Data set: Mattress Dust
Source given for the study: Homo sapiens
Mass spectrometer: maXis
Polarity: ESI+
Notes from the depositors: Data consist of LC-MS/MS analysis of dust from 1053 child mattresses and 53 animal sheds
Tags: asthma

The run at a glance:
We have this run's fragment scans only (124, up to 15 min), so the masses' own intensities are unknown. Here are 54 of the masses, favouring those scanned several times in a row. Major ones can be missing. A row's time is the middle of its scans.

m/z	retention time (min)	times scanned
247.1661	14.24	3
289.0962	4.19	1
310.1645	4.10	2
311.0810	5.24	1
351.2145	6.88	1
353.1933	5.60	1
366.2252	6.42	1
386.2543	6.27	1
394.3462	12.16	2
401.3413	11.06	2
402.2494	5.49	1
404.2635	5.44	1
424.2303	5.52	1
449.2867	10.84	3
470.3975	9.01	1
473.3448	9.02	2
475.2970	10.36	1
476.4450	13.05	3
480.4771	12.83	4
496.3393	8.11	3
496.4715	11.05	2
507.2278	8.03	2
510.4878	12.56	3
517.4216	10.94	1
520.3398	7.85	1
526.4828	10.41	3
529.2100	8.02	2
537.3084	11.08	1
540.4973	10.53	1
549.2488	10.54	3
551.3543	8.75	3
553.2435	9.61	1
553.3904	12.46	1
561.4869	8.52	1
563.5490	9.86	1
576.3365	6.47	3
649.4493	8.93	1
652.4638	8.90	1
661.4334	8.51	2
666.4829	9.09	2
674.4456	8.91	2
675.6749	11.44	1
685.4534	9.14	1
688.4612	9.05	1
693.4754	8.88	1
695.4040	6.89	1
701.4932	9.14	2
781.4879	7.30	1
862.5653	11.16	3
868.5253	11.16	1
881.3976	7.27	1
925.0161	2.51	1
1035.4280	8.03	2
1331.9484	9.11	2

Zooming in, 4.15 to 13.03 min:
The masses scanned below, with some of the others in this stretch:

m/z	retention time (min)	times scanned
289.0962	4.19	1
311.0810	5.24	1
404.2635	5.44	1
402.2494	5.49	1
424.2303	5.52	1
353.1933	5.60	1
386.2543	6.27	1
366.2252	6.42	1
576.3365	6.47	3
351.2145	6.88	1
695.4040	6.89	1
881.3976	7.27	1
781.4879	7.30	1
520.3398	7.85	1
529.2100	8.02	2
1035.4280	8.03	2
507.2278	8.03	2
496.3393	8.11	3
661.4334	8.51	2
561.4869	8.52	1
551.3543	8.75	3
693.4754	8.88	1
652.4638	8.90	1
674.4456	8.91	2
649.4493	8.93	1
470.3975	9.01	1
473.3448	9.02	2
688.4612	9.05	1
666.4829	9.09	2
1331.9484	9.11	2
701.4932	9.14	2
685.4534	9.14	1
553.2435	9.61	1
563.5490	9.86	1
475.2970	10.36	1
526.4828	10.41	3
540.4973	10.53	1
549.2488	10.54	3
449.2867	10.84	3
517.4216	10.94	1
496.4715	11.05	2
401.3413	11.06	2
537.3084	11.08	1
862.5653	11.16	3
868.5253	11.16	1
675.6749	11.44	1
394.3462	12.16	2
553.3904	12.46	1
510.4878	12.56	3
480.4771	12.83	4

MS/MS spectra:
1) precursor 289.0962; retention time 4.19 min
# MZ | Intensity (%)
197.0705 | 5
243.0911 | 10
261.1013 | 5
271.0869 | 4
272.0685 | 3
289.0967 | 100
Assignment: Ion C18H13N2O2+, likely [M+H]+ of C18H12N2O2; structure open.
Chance of each structure for C18H12N2O2 [M+H]+: 0.33 1-phenyl-9H-pyrido[3,4-b]indole-3-carboxylic acid, O=C(O)c1cc2c([nH]c3ccccc32)c(-c2ccccc2)n1; 0.67 not listed
Peak assignments: 197.0705: C12H9N2O+ loss of C6H4O; 243.0911: C17H11N2+ loss of CH2O2; 261.1013: C17H13N2O+ loss of CO; 271.0869: C18H11N2O+ loss of H2O; 272.0685: C18H10NO2+ loss of NH3; 289.0967: C18H13N2O2+ precursor

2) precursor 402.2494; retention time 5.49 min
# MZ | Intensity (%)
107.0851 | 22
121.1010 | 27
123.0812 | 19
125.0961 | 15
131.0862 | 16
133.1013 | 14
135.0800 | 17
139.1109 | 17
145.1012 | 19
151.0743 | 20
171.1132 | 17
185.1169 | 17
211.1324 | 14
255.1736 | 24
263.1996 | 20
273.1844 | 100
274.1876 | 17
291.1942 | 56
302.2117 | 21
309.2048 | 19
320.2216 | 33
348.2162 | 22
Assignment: Ion C20H36NO7+, likely [M+H]+ of C20H35NO7; structure open. Class: Carboxylic acids and derivatives.
Chance of each structure for C20H35NO7 [M+H]+: 0.08 CCC(O)C=CC1OC(C(O)CCCCCCCC(=O)NCC(=O)O)CC1O (in silico); 0.03 CCC(O)C=CC(O)C1CC(O)C(CCCCCCCC(=O)NCC(=O)O)O1 (in silico); 0.89 not listed
Peak assignments: 107.0851: C8H11+; 121.1010: C9H13+; 123.0812: C8H11O+; 125.0961: C8H13O+; 131.0862: C10H11+; 133.1013: C10H13+; 135.0800: C9H11O+; 139.1109: C9H15O+; 145.1012: C11H13+; 151.0743: C9H11O2+; 185.1169: C10H17O3+; 211.1324: C12H19O3+ loss of C8H17NO4; 255.1736: C18H23O+; 263.1996: C17H27O2+ loss of C3H9NO5; 273.1844: C18H25O2+; 291.1942: C18H27O3+; 302.2117: C19H28NO2+; 309.2048: C18H29O4+ loss of C2H7NO3; 320.2216: C19H30NO3+; 348.2162: C20H30NO4+ loss of 3 H2O

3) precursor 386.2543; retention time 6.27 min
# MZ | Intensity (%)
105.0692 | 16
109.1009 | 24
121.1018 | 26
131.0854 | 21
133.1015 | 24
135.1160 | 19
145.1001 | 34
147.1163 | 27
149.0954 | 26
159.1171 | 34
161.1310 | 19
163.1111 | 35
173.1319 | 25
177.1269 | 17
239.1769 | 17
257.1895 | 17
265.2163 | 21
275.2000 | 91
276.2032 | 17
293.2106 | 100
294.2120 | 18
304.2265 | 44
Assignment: Ion C20H36NO6+, likely [M+H]+ of C20H35NO6; structure open. Class: Carboxylic acids and derivatives.
Peak assignments: 105.0692: C8H9+; 109.1009: C8H13+; 121.1018: C9H13+; 131.0854: C10H11+; 133.1015: C10H13+; 135.1160: C10H15+; 145.1001: C11H13+; 147.1163: C11H15+; 149.0954: C10H13O+; 159.1171: C12H15+; 161.1310: C12H17+; 163.1111: C11H15O+; 173.1319: C13H17+; 177.1269: C12H17O+; 239.1769: C18H23+; 257.1895: C18H25O+; 265.2163: C17H29O2+ loss of C3H7NO4; 275.2000: C18H27O2+; 293.2106: C18H29O3+ loss of C2H7NO3; 304.2265: C19H30NO2+

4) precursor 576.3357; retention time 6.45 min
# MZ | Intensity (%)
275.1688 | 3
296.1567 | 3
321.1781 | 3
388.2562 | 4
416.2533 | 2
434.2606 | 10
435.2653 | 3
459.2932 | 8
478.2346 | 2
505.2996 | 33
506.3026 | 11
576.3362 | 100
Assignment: Ion C27H47N5NaO7+, likely [M+Na]+ of C27H47N5O7; structure open.
Chance of each structure for C27H47N5O7 [M+Na]+: 0.07 CC(C)CC1NC(=O)C(CC(C)C)N(C)C(=O)C(C)NC(=O)C(C(C)C)OC(=O)C(C)NC(=O)C(C)NC1=O (in silico); 0.03 CCCCCC1CC(=O)NCC(=O)NC(C(C)C)C(=O)NC(CC(C)C)C(=O)NC(C)C(=O)NC(C)C(=O)O1 (in silico); 0.90 not listed

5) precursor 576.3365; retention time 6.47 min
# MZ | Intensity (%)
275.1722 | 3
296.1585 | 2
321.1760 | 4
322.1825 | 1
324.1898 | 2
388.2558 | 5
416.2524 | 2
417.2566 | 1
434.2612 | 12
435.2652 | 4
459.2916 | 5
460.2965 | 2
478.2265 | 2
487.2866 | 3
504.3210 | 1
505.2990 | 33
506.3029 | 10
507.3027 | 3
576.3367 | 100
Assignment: Ion C27H47N5NaO7+, likely [M+Na]+ of C27H47N5O7; structure open.
Chance of each structure for C27H47N5O7 [M+Na]+: 0.07 CC(C)CC1NC(=O)C(CC(C)C)N(C)C(=O)C(C)NC(=O)C(C(C)C)OC(=O)C(C)NC(=O)C(C)NC1=O (in silico); 0.03 CCCCCC1CC(=O)NCC(=O)NC(C(C)C)C(=O)NC(CC(C)C)C(=O)NC(C)C(=O)NC(C)C(=O)O1 (in silico); 0.90 not listed
Peak assignments: 478.2265: C20H33N5NaO7+ loss of C7H14; 504.3210: C26H42N5O5+; 576.3367: C27H47N5NaO7+ precursor

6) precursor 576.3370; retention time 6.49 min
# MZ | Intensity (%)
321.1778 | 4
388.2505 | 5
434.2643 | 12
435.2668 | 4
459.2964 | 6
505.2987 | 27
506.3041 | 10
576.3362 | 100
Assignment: Ion C27H47N5NaO7+, likely [M+Na]+ of C27H47N5O7; structure open.
Chance of each structure for C27H47N5O7 [M+Na]+: 0.07 CC(C)CC1NC(=O)C(CC(C)C)N(C)C(=O)C(C)NC(=O)C(C(C)C)OC(=O)C(C)NC(=O)C(C)NC1=O (in silico); 0.03 CCCCCC1CC(=O)NCC(=O)NC(C(C)C)C(=O)NC(CC(C)C)C(=O)NC(C)C(=O)NC(C)C(=O)O1 (in silico); 0.90 not listed

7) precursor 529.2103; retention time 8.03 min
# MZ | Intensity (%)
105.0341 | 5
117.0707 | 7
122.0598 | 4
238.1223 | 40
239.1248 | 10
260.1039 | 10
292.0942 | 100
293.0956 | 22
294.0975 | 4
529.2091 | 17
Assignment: [M+Na]+ of C32H30N2O4. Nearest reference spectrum Asperphenamate, C(=O)(OCC(Cc1ccccc1)NC(=O)c1ccccc1)C(Cc1ccccc1)NC(=O)c1ccccc1; the fit is partial, so an isomer is as likely. Belongs to Carboxylic acids and derivatives.
Peak assignments: 105.0341: C7H5O+; 117.0707: C9H9+; 122.0598: C7H8NO+; 529.2091: C32H30N2NaO4+ precursor

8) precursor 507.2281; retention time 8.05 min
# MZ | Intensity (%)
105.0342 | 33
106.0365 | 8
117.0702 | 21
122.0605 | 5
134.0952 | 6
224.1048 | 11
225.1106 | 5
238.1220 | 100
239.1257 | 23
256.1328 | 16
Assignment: Appears at about the same time as scan 7, and the two masses fit one molecule, C32H30N2O4, as [M+Na]+ there and [M+H]+ here. [M+H]+ of Asperphenamate (C32H30N2O4); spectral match. O=C(NC(COC(=O)C(Cc1ccccc1)NC(=O)c1ccccc1)Cc1ccccc1)c1ccccc1. Class: Carboxylic acids and derivatives.
Peak assignments: 105.0342: C7H5O+ benzoyl; 117.0702: C9H9+; 122.0605: C7H8NO+ from *NC(=O)c1ccccc1; 134.0952: C9H12N+; 224.1048: C15H14NO+ from *C(Cc1ccccc1)NC(=O)c1ccccc1; 238.1220: C16H16NO+ from *CC(Cc1ccccc1)NC(=O)c1ccccc1; 256.1328: C16H18NO2+

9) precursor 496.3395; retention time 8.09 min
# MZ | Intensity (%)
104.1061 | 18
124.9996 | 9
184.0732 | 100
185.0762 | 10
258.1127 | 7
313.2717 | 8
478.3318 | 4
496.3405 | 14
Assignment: Level 3: LPC 16:0 | C24H50NO7P | [M+H]+.
Peak assignments: 104.1061: C5H14NO+; 124.9996: C2H6O4P+; 184.0732: C5H15NO4P+; 313.2717: C19H37O3+ loss of C5H14NO4P; 478.3318: C24H49NO6P+ loss of H2O; 496.3405: C24H51NO7P+ precursor

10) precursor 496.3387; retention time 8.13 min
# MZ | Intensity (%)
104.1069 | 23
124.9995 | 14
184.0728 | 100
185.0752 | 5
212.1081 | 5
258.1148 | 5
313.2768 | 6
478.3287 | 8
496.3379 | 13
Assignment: Level 3: LPC 16:0 | C24H50NO7P | [M+H]+. Branching and the place of the chain on the backbone are not determined.
Peak assignments: 104.1069: C5H14NO+; 124.9995: C2H6O4P+; 184.0728: C5H15NO4P+; 212.1081: C14H14NO+; 478.3287: C24H49NO6P+ loss of H2O; 496.3379: C24H51NO7P+ precursor

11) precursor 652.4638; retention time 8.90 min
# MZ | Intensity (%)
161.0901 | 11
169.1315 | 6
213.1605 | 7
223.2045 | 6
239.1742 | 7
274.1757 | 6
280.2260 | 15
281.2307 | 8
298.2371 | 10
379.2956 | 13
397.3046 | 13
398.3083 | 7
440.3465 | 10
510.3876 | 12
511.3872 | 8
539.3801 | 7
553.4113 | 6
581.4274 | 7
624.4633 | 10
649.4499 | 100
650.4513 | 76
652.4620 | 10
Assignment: Tentative composition C34H62N5O7+.

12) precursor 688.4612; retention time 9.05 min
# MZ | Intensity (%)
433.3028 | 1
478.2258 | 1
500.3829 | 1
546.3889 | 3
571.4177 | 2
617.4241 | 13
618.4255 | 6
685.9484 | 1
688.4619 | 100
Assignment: Ion C35H63N5NaO7+, likely [M+Na]+ of C35H63N5O7; structure open. Class: Peptidomimetics.
Chance of each structure for C35H63N5O7 [M+Na]+: 0.14 CCCCCCCC(C)CC(C)C1OC(=O)C(C)NC(=O)C(C)NC(=O)C(CC(C)C)NC(=O)C(C(C)C)NC(=O)CNC(=O)C1C (in silico); 0.08 CC(C)CCCCC(C)(C)CCCC1CC(=O)NCC(=O)NC(C(C)C)C(=O)NC(CC(C)C)C(=O)NC(C)C(=O)NC(C)C(=O)O1; 0.78 not listed
Peak assignments: 478.2258: C20H33N5NaO7+; 688.4619: C35H63N5NaO7+ precursor

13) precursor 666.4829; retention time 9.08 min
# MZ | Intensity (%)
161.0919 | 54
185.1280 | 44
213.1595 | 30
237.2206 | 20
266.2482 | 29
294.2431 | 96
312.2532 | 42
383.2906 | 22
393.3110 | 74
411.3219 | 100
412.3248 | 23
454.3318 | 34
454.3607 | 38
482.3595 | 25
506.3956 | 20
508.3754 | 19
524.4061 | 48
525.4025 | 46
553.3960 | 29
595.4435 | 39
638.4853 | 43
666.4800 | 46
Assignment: Comes out with scan 12, and the two masses fit one molecule, C35H63N5O7, as [M+Na]+ there and [M+H]+ here. The ion is then C35H64N5O7+.
Chance of each structure for C35H63N5O7 [M+H]+: 0.15 CC(C)CCCCC(C)(C)CCCC1CC(=O)NCC(=O)NC(C(C)C)C(=O)NC(CC(C)C)C(=O)NC(C)C(=O)NC(C)C(=O)O1; 0.07 CCCCCCCC(C)CC(C)C1OC(=O)C(C)NC(=O)C(C)NC(=O)C(CC(C)C)NC(=O)C(C(C)C)NC(=O)CNC(=O)C1C (in silico); 0.78 not listed
Peak assignments: 161.0919: C6H13N2O3+; 185.1280: C9H17N2O2+; 213.1595: C11H21N2O2+; 237.2206: C16H29O+; 266.2482: C17H32NO+; 294.2431: C18H32NO2+; 312.2532: C18H34NO3+; 454.3318: C24H44N3O5+; 595.4435: C32H59N4O6+ loss of C3H5NO; 638.4853: C34H64N5O6+ loss of CO; 666.4800: C35H64N5O7+ precursor

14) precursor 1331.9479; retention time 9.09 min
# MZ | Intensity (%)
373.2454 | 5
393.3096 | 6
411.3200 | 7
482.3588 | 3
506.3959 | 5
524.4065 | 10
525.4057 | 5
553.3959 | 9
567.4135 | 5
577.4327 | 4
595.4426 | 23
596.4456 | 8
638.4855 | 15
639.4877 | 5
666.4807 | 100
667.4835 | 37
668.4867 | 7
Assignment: Elutes with scan 12, and together they fit one molecule, C35H63N5O7, as [M+Na]+ there and [2M+H]+ here. That would make the ion C70H127N10O14+.

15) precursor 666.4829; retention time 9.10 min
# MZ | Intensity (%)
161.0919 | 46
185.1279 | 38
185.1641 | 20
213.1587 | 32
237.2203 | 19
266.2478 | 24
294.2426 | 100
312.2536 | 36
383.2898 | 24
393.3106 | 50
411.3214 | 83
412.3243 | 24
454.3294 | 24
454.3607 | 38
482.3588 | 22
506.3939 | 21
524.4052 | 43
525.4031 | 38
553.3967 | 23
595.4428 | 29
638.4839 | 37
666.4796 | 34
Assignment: Comes out with scan 12, and together they fit one molecule, C35H63N5O7, as [M+Na]+ there and [M+H]+ here. So this ion is probably C35H64N5O7+.
Chance of each structure for C35H63N5O7 [M+H]+: 0.27 CC(C)CCCCC(C)(C)CCCC1CC(=O)NCC(=O)NC(C(C)C)C(=O)NC(CC(C)C)C(=O)NC(C)C(=O)NC(C)C(=O)O1; 0.06 CCCCCCCC(C)CC(C)C1OC(=O)C(C)NC(=O)C(C)NC(=O)C(CC(C)C)NC(=O)C(C(C)C)NC(=O)CNC(=O)C1C (in silico); 0.67 not listed
Peak assignments: 161.0919: C6H13N2O3+; 185.1279: C9H17N2O2+; 185.1641: C10H21N2O+; 213.1587: C11H21N2O2+; 237.2203: C16H29O+; 266.2478: C17H32NO+; 294.2426: C18H32NO2+; 312.2536: C18H34NO3+; 454.3294: C24H44N3O5+; 595.4428: C32H59N4O6+ loss of C3H5NO; 638.4839: C34H64N5O6+ loss of CO; 666.4796: C35H64N5O7+ precursor

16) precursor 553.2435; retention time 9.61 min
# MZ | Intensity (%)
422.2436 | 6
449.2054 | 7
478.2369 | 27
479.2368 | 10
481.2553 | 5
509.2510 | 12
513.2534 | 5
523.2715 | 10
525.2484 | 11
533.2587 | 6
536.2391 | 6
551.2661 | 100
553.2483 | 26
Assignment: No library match. Formula: undetermined. Neutral losses: CO to 525.2484, CO2 to 509.2510.

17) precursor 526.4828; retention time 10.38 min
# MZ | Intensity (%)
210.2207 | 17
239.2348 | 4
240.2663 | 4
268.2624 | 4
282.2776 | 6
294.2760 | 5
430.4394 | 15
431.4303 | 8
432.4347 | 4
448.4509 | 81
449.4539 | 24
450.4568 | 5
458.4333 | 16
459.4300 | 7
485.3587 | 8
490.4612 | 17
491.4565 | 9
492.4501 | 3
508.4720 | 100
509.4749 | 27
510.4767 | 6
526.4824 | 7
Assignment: The ion is C32H64NO4+.
Peak assignments: 210.2207: C14H28N+; 239.2348: C16H31O+; 268.2624: C17H34NO+; 282.2776: C18H36NO+; 294.2760: C19H36NO+; 430.4394: C30H56N+; 448.4509: C30H58NO+ loss of C2H6O3; 458.4333: C31H56NO+; 490.4612: C32H60NO2+ loss of 2 H2O; 508.4720: C32H62NO3+ loss of H2O; 526.4824: C32H64NO4+ precursor

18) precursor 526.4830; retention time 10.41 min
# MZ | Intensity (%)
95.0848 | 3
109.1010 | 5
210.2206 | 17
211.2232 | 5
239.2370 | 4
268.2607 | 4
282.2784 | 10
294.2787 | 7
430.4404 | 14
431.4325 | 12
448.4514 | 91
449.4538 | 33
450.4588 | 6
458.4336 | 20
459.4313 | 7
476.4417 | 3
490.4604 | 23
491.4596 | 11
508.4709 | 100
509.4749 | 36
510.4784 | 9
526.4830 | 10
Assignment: The ion is C32H64NO4+.
Peak assignments: 109.1010: C8H13+; 210.2206: C14H28N+; 282.2784: C18H36NO+; 294.2787: C19H36NO+; 430.4404: C30H56N+; 448.4514: C30H58NO+ loss of C2H6O3; 458.4336: C31H56NO+; 490.4604: C32H60NO2+ loss of 2 H2O; 508.4709: C32H62NO3+ loss of H2O; 526.4830: C32H64NO4+ precursor

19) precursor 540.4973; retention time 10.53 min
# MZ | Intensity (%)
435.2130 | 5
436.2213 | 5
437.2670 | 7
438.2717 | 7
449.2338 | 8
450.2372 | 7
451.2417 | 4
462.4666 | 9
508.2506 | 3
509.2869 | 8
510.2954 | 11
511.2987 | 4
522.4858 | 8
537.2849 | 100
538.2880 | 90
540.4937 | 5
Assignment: Tentative composition C33H66NO4+. This scan alone may not settle the call. Some main peaks are unassigned, so the spectrum may be mixed.

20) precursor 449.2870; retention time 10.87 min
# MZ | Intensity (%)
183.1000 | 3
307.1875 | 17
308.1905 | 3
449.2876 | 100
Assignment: Tentative composition C24H42NaO6+.

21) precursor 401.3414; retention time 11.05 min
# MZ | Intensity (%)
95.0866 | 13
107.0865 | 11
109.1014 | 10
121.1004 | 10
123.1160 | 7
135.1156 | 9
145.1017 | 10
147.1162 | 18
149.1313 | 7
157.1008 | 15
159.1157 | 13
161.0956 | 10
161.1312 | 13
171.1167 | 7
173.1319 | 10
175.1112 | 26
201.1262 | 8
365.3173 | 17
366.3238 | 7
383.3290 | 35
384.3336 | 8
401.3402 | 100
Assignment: C27H44O2, [M+H]+: 7-Oxocholesterol or an isomer (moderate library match). CC(C)CCCC(C)C1CCC2C3C(=O)C=C4CC(O)CCC4(C)C3CCC12C. Belongs to Lipids and lipid-like molecules > Steroids and steroid derivatives.
Peak assignments: 95.0866: C7H11+; 107.0865: C8H11+; 109.1014: C8H13+; 121.1004: C9H13+; 123.1160: C9H15+; 135.1156: C10H15+; 145.1017: C11H13+; 147.1162: C11H15+; 149.1313: C11H17+; 157.1008: C12H13+; 159.1157: C12H15+; 161.0956: C11H13O+; 171.1167: C13H15+; 173.1319: C13H17+; 175.1112: C12H15O+; 201.1262: C14H17O+; 365.3173: C27H41+ loss of 2 H2O; 383.3290: C27H43O+ loss of H2O; 401.3402: C27H45O2+ precursor

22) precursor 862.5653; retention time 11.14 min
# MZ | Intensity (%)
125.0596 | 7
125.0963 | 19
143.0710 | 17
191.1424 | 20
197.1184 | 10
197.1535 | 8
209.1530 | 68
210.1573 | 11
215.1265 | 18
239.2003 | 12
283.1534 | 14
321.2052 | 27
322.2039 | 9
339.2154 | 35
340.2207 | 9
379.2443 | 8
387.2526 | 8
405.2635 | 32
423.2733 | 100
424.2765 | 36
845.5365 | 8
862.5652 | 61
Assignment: The ion is C48H80NO12+. Class: Carboxylic acids and derivatives.
Peak assignments: 125.0596: C7H9O2+; 125.0963: C8H13O+; 143.0710: C7H11O3+; 191.1424: C13H19O+; 197.1184: C11H17O3+; 197.1535: C12H21O2+; 209.1530: C13H21O2+; 215.1265: C11H19O4+; 239.2003: C15H27O2+; 283.1534: C15H23O5+; 321.2052: C19H29O4+; 322.2039: C18H28NO4+; 339.2154: C19H31O5+; 387.2526: C24H35O4+; 405.2635: C24H37O5+; 423.2733: C24H39O6+; 845.5365: C48H77O12+ loss of NH3; 862.5652: C48H80NO12+ precursor

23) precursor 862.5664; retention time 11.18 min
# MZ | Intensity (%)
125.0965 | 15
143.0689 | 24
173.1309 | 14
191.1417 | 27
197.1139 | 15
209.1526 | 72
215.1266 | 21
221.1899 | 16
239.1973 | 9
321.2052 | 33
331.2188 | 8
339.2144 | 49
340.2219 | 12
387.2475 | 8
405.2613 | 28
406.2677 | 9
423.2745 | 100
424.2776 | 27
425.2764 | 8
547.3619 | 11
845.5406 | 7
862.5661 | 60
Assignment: The ion is C48H80NO12+. Class: Carboxylic acids and derivatives.
Peak assignments: 125.0965: C8H13O+; 143.0689: C7H11O3+; 173.1309: C13H17+; 191.1417: C13H19O+; 209.1526: C13H21O2+; 215.1266: C11H19O4+; 221.1899: C15H25O+; 321.2052: C19H29O4+; 339.2144: C19H31O5+; 423.2745: C24H39O6+; 547.3619: C32H51O7+; 845.5406: C48H77O12+ loss of NH3; 862.5661: C48H80NO12+ precursor

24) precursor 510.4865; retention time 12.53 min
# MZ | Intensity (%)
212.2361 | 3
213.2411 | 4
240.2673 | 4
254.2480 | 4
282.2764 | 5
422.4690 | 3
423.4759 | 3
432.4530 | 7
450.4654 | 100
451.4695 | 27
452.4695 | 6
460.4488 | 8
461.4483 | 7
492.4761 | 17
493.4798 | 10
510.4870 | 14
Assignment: Ion C32H64NO3+, likely [M+H]+ of C32H63NO3; structure open.
Peak assignments: 240.2673: C16H34N+; 254.2480: C16H32NO+; 282.2764: C18H36NO+; 432.4530: C30H58N+ loss of C2H6O3; 450.4654: C30H60NO+ loss of C2H4O2; 460.4488: C31H58NO+; 492.4761: C32H62NO2+ loss of H2O; 510.4870: C32H64NO3+ precursor

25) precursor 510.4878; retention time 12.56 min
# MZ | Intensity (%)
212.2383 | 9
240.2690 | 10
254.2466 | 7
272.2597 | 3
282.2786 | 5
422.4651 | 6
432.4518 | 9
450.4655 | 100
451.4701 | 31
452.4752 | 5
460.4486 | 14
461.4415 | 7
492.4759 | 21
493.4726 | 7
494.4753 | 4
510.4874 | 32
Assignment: Ion C32H64NO3+, likely [M+H]+ of C32H63NO3; structure open.
Peak assignments: 212.2383: C14H30N+; 240.2690: C16H34N+; 254.2466: C16H32NO+; 282.2786: C18H36NO+; 432.4518: C30H58N+ loss of C2H6O3; 450.4655: C30H60NO+ loss of C2H4O2; 460.4486: C31H58NO+; 492.4759: C32H62NO2+ loss of H2O; 510.4874: C32H64NO3+ precursor

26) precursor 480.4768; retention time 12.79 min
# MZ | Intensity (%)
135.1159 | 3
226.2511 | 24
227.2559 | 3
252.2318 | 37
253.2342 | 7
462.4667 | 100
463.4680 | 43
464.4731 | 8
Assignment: The ion is C31H62NO2+.
Chance of each structure for C31H61NO2 [M+H]+: 0.07 CCCCCC=CCCCCCCCCNC(=O)CC(O)CCCCCCCCCCCCC (in silico); 0.03 CCCCCCCCCCCCCC=CC(O)CNC(=O)CCCCCCCCCCCCC (in silico); 0.90 not listed
Peak assignments: 226.2511: C15H32N+; 252.2318: C16H30NO+; 462.4667: C31H60NO+ loss of H2O

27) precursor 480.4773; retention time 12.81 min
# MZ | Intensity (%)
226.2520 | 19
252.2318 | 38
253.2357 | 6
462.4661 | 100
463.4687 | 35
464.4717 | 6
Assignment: The ion is C31H62NO2+.
Peak assignments: 226.2520: C15H32N+; 252.2318: C16H30NO+; 462.4661: C31H60NO+ loss of H2O

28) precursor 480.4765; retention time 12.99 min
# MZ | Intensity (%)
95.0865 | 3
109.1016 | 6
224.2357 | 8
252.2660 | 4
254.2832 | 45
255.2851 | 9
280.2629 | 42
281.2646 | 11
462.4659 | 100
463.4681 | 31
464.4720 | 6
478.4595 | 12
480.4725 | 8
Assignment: Tentative composition C31H62NO2+.
Peak assignments: 109.1016: C8H13+; 224.2357: C15H30N+; 252.2660: C17H34N+; 254.2832: C17H36N+; 280.2629: C18H34NO+; 462.4659: C31H60NO+ loss of H2O; 480.4725: C31H62NO2+ precursor

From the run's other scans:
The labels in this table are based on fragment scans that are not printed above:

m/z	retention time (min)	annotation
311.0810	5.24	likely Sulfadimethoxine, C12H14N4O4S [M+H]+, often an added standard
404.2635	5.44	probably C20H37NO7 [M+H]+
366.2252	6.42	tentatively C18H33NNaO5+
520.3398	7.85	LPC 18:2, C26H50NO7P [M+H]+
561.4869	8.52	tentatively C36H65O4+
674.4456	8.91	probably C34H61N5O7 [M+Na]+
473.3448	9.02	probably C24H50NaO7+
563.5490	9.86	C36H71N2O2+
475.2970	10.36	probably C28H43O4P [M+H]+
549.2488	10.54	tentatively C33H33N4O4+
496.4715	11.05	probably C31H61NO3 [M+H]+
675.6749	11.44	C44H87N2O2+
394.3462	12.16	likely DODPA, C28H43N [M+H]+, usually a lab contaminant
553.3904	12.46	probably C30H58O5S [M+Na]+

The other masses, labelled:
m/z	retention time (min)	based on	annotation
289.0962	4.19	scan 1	probably C18H12N2O2 [M+H]+
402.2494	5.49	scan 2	probably C20H35NO7 [M+H]+
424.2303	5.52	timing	probably [M+Na]+ of the molecule that gives 402.2494 (C20H35NO7)
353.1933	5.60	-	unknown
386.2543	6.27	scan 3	probably C20H35NO6 [M+H]+
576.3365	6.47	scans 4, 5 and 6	probably C27H47N5O7 [M+Na]+
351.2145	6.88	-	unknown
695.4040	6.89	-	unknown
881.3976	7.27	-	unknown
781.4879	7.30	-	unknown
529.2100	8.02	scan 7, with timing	probably [M+Na]+ of the molecule that gives 507.2278 (putatively Asperphenamate)
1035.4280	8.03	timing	probably [2M+Na]+ of the molecule that gives 507.2278 (putatively Asperphenamate)
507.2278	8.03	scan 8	putatively Asperphenamate, C32H30N2O4 [M+H]+
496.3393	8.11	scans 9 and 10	LPC 16:0, C24H50NO7P [M+H]+
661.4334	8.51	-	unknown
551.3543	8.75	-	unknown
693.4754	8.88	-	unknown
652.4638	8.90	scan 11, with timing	probably [M+H]+ of the molecule that gives 674.4456 (C34H61N5O7)
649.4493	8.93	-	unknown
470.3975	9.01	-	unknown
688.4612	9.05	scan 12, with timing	probably [M+Na]+ of the molecule that gives 666.4829 (C35H63N5O7)
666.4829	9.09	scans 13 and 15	probably C35H63N5O7 [M+H]+
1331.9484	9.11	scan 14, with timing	probably [2M+H]+ of the molecule that gives 666.4829 (C35H63N5O7)
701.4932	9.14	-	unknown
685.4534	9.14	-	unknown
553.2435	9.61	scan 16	unknown
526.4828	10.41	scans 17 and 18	C32H64NO4+
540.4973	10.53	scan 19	tentatively C33H66NO4+ (the spectrum may be mixed)
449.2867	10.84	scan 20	tentatively C24H42NaO6+
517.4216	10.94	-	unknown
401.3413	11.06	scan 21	tentatively 7-Oxocholesterol or an isomer, C27H44O2 [M+H]+
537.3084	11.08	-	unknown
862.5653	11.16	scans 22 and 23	C48H80NO12+
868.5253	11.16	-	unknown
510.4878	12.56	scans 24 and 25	probably C32H63NO3 [M+H]+
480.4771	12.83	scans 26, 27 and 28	C31H62NO2+

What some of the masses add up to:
- At 5.49 min, 2 masses probably come from one molecule, C20H35NO7: 402.2494 [M+H]+ and 424.2303 [M+Na]+.
- At 8.03 min, 3 masses probably come from one molecule, putatively Asperphenamate (C32H30N2O4): 507.2278 [M+H]+, 529.2100 [M+Na]+ and 1035.4280 [2M+Na]+.
- At 8.91 min, 2 masses probably come from one molecule, C34H61N5O7: 674.4456 [M+Na]+ and 652.4638 [M+H]+.
- At 9.09 min, 3 masses probably come from one molecule, C35H63N5O7: 666.4829 [M+H]+, 688.4612 [M+Na]+ and 1331.9484 [2M+H]+.